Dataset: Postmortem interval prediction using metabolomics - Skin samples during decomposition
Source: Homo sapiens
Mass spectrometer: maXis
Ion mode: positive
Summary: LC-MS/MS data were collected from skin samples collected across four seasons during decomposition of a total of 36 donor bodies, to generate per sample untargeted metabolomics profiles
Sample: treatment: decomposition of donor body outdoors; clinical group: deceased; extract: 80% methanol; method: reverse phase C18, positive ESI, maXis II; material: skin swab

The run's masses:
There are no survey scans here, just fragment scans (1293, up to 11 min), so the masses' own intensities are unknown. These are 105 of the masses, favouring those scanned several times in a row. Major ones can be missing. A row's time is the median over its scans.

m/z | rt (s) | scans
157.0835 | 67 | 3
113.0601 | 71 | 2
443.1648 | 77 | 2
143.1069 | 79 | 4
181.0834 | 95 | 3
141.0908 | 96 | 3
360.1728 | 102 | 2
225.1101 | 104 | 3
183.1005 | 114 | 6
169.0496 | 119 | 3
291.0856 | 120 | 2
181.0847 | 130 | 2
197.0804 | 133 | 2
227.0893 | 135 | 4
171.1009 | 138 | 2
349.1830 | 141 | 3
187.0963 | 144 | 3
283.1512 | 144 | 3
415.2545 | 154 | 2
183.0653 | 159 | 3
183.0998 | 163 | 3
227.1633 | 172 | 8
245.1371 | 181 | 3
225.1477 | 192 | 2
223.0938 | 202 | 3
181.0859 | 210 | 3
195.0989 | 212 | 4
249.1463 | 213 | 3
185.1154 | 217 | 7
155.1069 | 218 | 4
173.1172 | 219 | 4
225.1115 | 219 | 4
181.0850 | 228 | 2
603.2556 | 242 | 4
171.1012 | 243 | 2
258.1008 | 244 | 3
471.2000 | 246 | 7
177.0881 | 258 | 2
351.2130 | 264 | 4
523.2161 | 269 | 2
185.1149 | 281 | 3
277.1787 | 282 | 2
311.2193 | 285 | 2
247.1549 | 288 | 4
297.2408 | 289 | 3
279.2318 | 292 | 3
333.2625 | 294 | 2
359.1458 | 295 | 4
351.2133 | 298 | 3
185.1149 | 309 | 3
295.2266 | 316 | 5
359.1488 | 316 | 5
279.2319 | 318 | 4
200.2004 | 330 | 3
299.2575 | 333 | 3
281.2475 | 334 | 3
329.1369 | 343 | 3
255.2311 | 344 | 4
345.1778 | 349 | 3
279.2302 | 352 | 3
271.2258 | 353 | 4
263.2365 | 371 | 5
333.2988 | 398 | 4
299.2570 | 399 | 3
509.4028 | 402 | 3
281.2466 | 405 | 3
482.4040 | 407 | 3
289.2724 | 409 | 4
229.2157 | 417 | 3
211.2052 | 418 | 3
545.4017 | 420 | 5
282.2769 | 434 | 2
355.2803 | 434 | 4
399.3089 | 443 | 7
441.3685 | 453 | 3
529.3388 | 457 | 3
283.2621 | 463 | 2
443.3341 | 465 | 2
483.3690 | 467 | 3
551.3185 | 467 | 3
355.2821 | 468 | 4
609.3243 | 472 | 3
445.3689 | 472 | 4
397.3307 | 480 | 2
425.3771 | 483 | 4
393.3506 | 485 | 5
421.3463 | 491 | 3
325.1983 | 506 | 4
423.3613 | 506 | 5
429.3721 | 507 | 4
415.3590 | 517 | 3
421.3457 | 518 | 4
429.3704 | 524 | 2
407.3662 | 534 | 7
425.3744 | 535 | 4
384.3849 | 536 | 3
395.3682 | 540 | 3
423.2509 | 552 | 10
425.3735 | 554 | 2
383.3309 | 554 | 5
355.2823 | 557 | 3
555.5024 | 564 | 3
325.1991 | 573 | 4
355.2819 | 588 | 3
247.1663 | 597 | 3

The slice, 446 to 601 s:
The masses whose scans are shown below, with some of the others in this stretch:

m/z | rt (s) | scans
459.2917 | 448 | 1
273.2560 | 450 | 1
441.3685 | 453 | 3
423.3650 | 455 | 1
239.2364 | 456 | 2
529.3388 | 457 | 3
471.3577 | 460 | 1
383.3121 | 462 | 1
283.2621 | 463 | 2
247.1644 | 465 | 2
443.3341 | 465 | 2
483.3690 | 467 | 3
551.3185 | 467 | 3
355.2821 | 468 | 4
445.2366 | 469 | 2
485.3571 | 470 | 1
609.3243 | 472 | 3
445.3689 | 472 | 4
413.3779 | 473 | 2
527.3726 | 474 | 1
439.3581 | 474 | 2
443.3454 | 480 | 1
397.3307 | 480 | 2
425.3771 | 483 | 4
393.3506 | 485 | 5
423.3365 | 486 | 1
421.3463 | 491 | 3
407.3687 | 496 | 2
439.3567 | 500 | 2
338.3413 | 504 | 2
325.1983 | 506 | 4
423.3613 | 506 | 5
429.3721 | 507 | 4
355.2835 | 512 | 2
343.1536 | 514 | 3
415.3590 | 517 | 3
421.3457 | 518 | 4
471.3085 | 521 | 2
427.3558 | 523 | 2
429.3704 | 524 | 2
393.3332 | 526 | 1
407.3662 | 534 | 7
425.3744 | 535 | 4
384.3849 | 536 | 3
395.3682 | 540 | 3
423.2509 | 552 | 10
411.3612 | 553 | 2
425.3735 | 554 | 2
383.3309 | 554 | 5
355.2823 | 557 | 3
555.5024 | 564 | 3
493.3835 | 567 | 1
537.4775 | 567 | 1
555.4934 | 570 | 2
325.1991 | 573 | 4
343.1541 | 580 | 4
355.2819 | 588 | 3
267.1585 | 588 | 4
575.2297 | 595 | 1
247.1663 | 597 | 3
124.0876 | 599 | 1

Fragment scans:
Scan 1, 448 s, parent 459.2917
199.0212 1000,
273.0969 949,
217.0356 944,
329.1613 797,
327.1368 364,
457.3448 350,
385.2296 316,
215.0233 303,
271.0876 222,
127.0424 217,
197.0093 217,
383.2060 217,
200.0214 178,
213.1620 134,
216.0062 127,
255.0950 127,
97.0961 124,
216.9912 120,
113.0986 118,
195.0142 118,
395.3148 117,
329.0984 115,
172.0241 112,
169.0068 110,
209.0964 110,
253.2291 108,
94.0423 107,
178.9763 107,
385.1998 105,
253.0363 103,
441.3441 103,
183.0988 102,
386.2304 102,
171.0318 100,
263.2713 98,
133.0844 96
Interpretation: Tentative composition C24H43O8+. This scan alone may not settle the call. Some main peaks are unassigned, so the spectrum may be mixed.

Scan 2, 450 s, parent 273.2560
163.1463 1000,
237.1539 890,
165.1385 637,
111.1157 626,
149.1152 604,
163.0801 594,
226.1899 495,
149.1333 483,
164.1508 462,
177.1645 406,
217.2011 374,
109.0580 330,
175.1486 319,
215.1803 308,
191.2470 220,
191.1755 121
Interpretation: By mass alone: 149.1333 C11H17+, 111.1157 C8H15+. No confident formula. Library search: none.

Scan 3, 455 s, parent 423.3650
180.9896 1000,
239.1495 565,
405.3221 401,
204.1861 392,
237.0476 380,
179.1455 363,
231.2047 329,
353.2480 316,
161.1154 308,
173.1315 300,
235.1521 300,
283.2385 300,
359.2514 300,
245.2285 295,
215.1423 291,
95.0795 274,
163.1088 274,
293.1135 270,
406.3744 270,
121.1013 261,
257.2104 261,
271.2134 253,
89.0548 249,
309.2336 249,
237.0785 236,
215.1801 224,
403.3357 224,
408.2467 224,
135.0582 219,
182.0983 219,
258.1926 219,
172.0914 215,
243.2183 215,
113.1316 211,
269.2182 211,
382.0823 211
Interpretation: By mass alone: 113.1316 C8H17+. No confident formula. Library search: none.

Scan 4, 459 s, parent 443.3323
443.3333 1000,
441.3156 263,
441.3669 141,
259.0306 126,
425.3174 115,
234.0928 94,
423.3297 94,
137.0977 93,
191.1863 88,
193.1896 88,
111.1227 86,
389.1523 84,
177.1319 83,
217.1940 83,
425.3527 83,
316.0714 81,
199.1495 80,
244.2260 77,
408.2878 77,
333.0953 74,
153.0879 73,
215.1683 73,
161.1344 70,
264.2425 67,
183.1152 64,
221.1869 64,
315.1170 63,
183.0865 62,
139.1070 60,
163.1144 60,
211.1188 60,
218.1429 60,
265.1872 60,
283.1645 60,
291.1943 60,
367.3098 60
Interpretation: Losses from the precursor: HF to 423.3297. By mass alone: 137.0977 C9H13O+. No confident formula. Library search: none.

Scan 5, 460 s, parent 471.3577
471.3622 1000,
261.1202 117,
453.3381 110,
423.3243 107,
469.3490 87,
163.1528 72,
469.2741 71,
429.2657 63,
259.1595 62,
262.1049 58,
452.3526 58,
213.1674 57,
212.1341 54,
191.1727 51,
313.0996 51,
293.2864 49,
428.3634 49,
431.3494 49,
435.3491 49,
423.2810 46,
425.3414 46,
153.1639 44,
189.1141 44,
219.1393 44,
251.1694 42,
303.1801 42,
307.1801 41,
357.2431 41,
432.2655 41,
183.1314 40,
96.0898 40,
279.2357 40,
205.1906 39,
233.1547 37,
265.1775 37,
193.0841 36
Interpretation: Tentative composition C29H47N2O3+. Another ion of the same compound would help confirm this.

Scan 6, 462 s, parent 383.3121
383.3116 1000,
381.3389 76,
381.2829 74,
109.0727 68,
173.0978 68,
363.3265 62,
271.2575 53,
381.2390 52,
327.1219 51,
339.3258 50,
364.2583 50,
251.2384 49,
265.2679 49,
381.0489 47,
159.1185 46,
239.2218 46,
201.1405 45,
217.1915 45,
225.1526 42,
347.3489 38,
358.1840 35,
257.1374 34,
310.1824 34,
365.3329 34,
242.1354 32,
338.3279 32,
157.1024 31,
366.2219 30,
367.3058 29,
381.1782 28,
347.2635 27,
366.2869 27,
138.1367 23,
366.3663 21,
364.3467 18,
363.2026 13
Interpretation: Losses from the precursor: NH3 to 366.2869, CO2 to 339.3258. No confident formula. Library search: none.

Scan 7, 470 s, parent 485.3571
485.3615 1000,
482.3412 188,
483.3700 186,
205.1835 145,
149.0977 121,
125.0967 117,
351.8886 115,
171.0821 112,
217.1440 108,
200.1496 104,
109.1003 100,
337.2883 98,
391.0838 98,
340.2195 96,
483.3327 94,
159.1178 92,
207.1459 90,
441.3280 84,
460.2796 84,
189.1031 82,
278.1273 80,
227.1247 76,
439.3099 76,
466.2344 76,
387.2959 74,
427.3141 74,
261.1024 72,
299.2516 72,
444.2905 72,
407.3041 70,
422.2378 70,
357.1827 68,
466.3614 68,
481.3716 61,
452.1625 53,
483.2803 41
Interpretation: Tentative composition C29H50NaO4+. Another ion of the same compound would help confirm this.

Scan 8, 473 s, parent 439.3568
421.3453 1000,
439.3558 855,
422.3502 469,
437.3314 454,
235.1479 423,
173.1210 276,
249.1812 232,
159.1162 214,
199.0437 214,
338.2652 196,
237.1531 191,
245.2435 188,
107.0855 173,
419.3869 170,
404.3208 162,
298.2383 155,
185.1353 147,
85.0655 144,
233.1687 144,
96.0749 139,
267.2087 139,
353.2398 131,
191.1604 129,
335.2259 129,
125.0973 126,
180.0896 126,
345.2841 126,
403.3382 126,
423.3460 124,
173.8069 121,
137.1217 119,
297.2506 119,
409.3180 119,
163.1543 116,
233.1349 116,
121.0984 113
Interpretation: Tentative composition C30H47O2+.

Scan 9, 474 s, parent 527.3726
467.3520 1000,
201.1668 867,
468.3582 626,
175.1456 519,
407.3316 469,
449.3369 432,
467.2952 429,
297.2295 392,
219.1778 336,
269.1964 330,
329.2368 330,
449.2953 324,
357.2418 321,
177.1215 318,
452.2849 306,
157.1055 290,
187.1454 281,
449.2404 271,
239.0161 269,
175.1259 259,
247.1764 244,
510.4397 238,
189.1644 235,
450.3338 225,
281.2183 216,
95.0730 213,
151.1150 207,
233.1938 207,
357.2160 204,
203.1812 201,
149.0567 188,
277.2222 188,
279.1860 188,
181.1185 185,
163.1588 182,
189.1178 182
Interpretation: Tentative composition C33H51O5+. This scan alone may not settle the call. Some main peaks are unassigned, so the spectrum may be mixed.

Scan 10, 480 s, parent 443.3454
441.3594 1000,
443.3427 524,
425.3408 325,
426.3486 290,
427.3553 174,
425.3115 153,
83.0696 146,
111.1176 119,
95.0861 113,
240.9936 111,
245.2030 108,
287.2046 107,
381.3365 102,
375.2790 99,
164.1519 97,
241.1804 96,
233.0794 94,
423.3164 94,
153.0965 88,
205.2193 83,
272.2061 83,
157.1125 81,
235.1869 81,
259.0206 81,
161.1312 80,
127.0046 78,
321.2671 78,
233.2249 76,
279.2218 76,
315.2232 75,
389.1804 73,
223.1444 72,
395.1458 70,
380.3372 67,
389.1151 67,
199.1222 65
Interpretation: By mass alone: 111.1176 C8H15+, 95.0861 C7H11+. No confident formula. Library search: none.

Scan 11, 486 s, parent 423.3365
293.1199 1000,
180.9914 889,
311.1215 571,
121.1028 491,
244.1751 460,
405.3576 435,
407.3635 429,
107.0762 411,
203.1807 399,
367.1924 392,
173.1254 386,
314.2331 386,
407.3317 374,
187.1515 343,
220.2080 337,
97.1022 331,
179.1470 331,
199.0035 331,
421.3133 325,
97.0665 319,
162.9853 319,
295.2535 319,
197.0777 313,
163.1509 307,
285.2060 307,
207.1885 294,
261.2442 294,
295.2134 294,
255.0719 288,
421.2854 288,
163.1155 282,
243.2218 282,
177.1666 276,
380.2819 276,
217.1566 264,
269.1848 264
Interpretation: By mass alone: 121.1028 C9H13+, 97.1022 C7H13+, 97.0665 C6H9O+. No confident formula. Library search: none.

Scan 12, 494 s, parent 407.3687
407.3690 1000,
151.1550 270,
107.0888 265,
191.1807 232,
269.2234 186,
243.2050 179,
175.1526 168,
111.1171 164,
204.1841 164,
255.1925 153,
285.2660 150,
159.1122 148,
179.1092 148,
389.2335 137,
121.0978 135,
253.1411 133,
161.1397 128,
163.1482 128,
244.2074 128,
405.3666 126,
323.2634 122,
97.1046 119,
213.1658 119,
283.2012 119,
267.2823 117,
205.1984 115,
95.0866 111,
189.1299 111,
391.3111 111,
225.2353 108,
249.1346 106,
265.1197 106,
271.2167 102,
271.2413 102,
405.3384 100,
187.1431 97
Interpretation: By mass alone: 161.1397 C6H17N4O+, 111.1171 C8H15+, 95.0866 C7H11+. No confident formula. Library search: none.

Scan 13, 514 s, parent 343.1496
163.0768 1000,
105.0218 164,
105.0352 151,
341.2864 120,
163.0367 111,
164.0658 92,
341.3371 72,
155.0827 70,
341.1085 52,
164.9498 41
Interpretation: Likely Di(propylene glycol) dibenzoate, CC(COCC(C)OC(=O)c1ccccc1)OC(=O)c1ccccc1 (C20H22O5, [M+H]+). This scan alone may not settle the call.
Possible structures for C20H22O5 [M+H]+ (probability):
- Di(propylene glycol) dibenzoate, CC(COCC(C)OC(=O)c1ccccc1)OC(=O)c1ccccc1 (70%)
- 3-(3-benzoyloxypropoxy)propyl benzoate, O=C(OCCCOCCCOC(=O)c1ccccc1)c1ccccc1 (8%)
- 2-(2-benzoyloxypropoxy)propyl benzoate, CC(COC(=O)c1ccccc1)OCC(C)OC(=O)c1ccccc1 (5%)
- none of these (17%)
Peak assignments:
- 105.0352 = C7H5O+ benzoyl
- 163.0768 = C10H11O2+ (*CC(C)OC(=O)c1ccccc1)

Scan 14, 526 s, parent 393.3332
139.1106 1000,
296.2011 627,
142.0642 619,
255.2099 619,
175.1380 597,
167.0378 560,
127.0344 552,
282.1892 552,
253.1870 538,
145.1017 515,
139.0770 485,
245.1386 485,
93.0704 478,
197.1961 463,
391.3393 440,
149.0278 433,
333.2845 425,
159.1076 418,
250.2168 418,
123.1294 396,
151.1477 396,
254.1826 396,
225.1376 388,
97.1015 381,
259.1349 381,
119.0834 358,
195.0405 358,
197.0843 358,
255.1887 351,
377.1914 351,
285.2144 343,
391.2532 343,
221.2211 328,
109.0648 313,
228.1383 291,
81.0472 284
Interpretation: By mass alone: 145.1017 C11H13+, 97.1015 C7H13+, 93.0704 C7H9+. No confident formula. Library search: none.

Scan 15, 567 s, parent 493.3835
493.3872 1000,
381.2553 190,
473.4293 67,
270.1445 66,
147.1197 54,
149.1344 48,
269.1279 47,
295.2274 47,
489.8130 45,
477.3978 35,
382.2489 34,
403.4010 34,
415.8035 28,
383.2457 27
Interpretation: Tentative composition C28H54NaO5+. This scan alone may not settle the call.

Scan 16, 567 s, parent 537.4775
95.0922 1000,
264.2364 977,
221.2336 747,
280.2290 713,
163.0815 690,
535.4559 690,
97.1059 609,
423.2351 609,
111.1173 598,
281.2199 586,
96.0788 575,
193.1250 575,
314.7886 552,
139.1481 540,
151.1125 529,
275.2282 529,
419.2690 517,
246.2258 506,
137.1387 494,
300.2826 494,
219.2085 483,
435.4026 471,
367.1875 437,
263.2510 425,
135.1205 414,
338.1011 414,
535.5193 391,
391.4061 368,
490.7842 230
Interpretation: By mass alone: 139.1481 C10H19+, 111.1173 C8H15+. No confident formula. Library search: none.

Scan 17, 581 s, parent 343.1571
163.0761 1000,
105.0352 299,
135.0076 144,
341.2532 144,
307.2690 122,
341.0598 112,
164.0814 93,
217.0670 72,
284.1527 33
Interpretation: [M+H]+ of C20H22O5; a weak lead is Di(propylene glycol) dibenzoate, CC(COCC(C)OC(=O)c1ccccc1)OC(=O)c1ccccc1 or something close to it. This scan alone may not settle the call.
Possible structures for C20H22O5 [M+H]+ (probability):
- Di(propylene glycol) dibenzoate, CC(COCC(C)OC(=O)c1ccccc1)OC(=O)c1ccccc1 (44%)
- 2-(2-benzoyloxypropoxy)propyl benzoate, CC(COC(=O)c1ccccc1)OCC(C)OC(=O)c1ccccc1 (8%)
- 3-(3-benzoyloxypropoxy)propyl benzoate, O=C(OCCCOCCCOC(=O)c1ccccc1)c1ccccc1 (7%)
- 2-(1-benzoyloxypropan-2-yloxy)propyl benzoate, CC(COC(=O)c1ccccc1)OC(C)COC(=O)c1ccccc1 (6%)
- none of these (35%)
Peak assignments:
- 105.0352 = C7H5O+
- 163.0761 = C10H11O2+ loss of C10H12O3

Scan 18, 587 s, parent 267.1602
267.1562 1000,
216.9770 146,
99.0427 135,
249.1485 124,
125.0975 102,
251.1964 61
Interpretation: Tentative composition C15H23O4+.
Possible structures for C15H22O4 [M+H]+ (probability):
- CC1=COC2OC3(C)CCC4C(C)CCC1C24OO3 (47%)
- none of these (53%)
Peak assignments:
- 99.0427 = C5H7O2+ loss of C10H16O2
- 125.0975 = C8H13O+ loss of C7H10O3
- 249.1485 = C15H21O3+ loss of H2O
- 267.1562 = C15H23O4+ precursor

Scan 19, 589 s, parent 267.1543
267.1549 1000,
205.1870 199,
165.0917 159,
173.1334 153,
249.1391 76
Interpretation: Likely formula C13H24O4 ([M+Na]+, ion C13H24NaO4+). This scan alone may not settle the call.
Possible structures for C13H24O4 [M+Na]+ (probability):
- Brassylic acid, O=C(O)CCCCCCCCCCCC(=O)O (33%)
- 7-Megastigmene-3,5,6,9-tetraol, CC(O)C=CC1(O)C(C)(C)CC(O)CC1(C)O (3%)
- none of these (64%)
Peak assignments:
- 165.0917 = C10H13O2+
- 173.1334 = C13H17+
- 267.1549 = C13H24NaO4+ precursor

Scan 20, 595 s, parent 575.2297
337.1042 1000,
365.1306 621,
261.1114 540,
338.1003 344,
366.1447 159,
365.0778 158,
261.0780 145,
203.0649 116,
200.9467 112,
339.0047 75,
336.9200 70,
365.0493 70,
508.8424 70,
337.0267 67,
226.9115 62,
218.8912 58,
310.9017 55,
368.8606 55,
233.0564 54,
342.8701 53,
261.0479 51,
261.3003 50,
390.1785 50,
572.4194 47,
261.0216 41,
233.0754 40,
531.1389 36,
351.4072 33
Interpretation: Tentative composition C31H36NaO9+. This scan alone may not settle the call.
Peak assignments:
- 233.0564 = C14H10NaO2+
- 261.0780 = C14H13O5+

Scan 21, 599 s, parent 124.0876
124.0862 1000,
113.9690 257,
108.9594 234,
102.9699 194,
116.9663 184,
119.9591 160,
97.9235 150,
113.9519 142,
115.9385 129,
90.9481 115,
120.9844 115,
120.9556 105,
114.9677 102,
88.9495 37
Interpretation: Tentative composition C6H10N3+. This scan alone may not settle the call. Some main peaks are unassigned, so the spectrum may be mixed.

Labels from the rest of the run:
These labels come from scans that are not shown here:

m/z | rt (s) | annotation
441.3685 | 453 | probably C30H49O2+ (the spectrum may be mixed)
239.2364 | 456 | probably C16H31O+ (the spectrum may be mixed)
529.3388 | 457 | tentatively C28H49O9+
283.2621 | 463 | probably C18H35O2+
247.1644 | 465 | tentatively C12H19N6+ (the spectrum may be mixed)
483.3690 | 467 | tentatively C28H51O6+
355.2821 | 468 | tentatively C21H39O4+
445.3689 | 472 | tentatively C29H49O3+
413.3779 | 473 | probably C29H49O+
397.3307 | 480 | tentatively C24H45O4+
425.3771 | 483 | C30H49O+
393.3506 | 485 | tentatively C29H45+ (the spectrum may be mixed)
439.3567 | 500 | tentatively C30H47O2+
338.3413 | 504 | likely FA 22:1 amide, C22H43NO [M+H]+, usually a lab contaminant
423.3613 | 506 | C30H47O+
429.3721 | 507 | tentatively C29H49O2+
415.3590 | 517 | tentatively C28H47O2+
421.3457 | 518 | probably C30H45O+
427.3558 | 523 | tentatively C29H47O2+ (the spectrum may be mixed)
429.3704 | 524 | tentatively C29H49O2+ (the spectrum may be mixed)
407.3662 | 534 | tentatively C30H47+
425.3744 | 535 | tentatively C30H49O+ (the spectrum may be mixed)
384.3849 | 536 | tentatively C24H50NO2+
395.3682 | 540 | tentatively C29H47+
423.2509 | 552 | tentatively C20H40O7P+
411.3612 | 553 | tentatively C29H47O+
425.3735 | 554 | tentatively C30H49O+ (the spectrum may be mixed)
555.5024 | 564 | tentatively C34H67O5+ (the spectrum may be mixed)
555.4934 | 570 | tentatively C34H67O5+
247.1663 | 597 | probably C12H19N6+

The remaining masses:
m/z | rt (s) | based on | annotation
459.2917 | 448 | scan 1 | tentatively C24H43O8+ (the spectrum may be mixed)
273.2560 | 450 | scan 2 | unknown
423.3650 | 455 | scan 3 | unknown
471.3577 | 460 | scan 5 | tentatively C29H47N2O3+
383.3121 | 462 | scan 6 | unknown
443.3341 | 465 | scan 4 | unknown
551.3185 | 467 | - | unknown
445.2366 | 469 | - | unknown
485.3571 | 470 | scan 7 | tentatively C29H50NaO4+
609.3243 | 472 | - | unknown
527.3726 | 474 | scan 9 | tentatively C33H51O5+ (the spectrum may be mixed)
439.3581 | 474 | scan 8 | tentatively C30H47O2+
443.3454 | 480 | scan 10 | unknown
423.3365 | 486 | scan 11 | unknown
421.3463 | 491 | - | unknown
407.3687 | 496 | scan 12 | unknown
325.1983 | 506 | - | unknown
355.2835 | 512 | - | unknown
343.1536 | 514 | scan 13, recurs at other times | likely Di(propylene glycol) dibenzoate, C20H22O5 [M+H]+, usually a lab contaminant (perhaps background, or a peak's tail)
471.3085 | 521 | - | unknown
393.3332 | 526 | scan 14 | unknown
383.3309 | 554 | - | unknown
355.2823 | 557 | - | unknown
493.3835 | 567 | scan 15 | tentatively C28H54NaO5+
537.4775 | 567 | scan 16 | unknown
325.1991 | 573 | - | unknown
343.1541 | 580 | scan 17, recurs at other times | tentatively Di(propylene glycol) dibenzoate or an isomer, C20H22O5 [M+H]+, usually a lab contaminant (perhaps background, or a peak's tail)
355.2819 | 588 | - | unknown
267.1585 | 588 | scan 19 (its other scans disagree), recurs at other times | probably C13H24O4 [M+Na]+ (perhaps background, or a peak's tail)
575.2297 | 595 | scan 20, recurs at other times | tentatively C31H36NaO9+ (perhaps background, or a peak's tail)
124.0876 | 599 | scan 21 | tentatively C6H10N3+ (the spectrum may be mixed)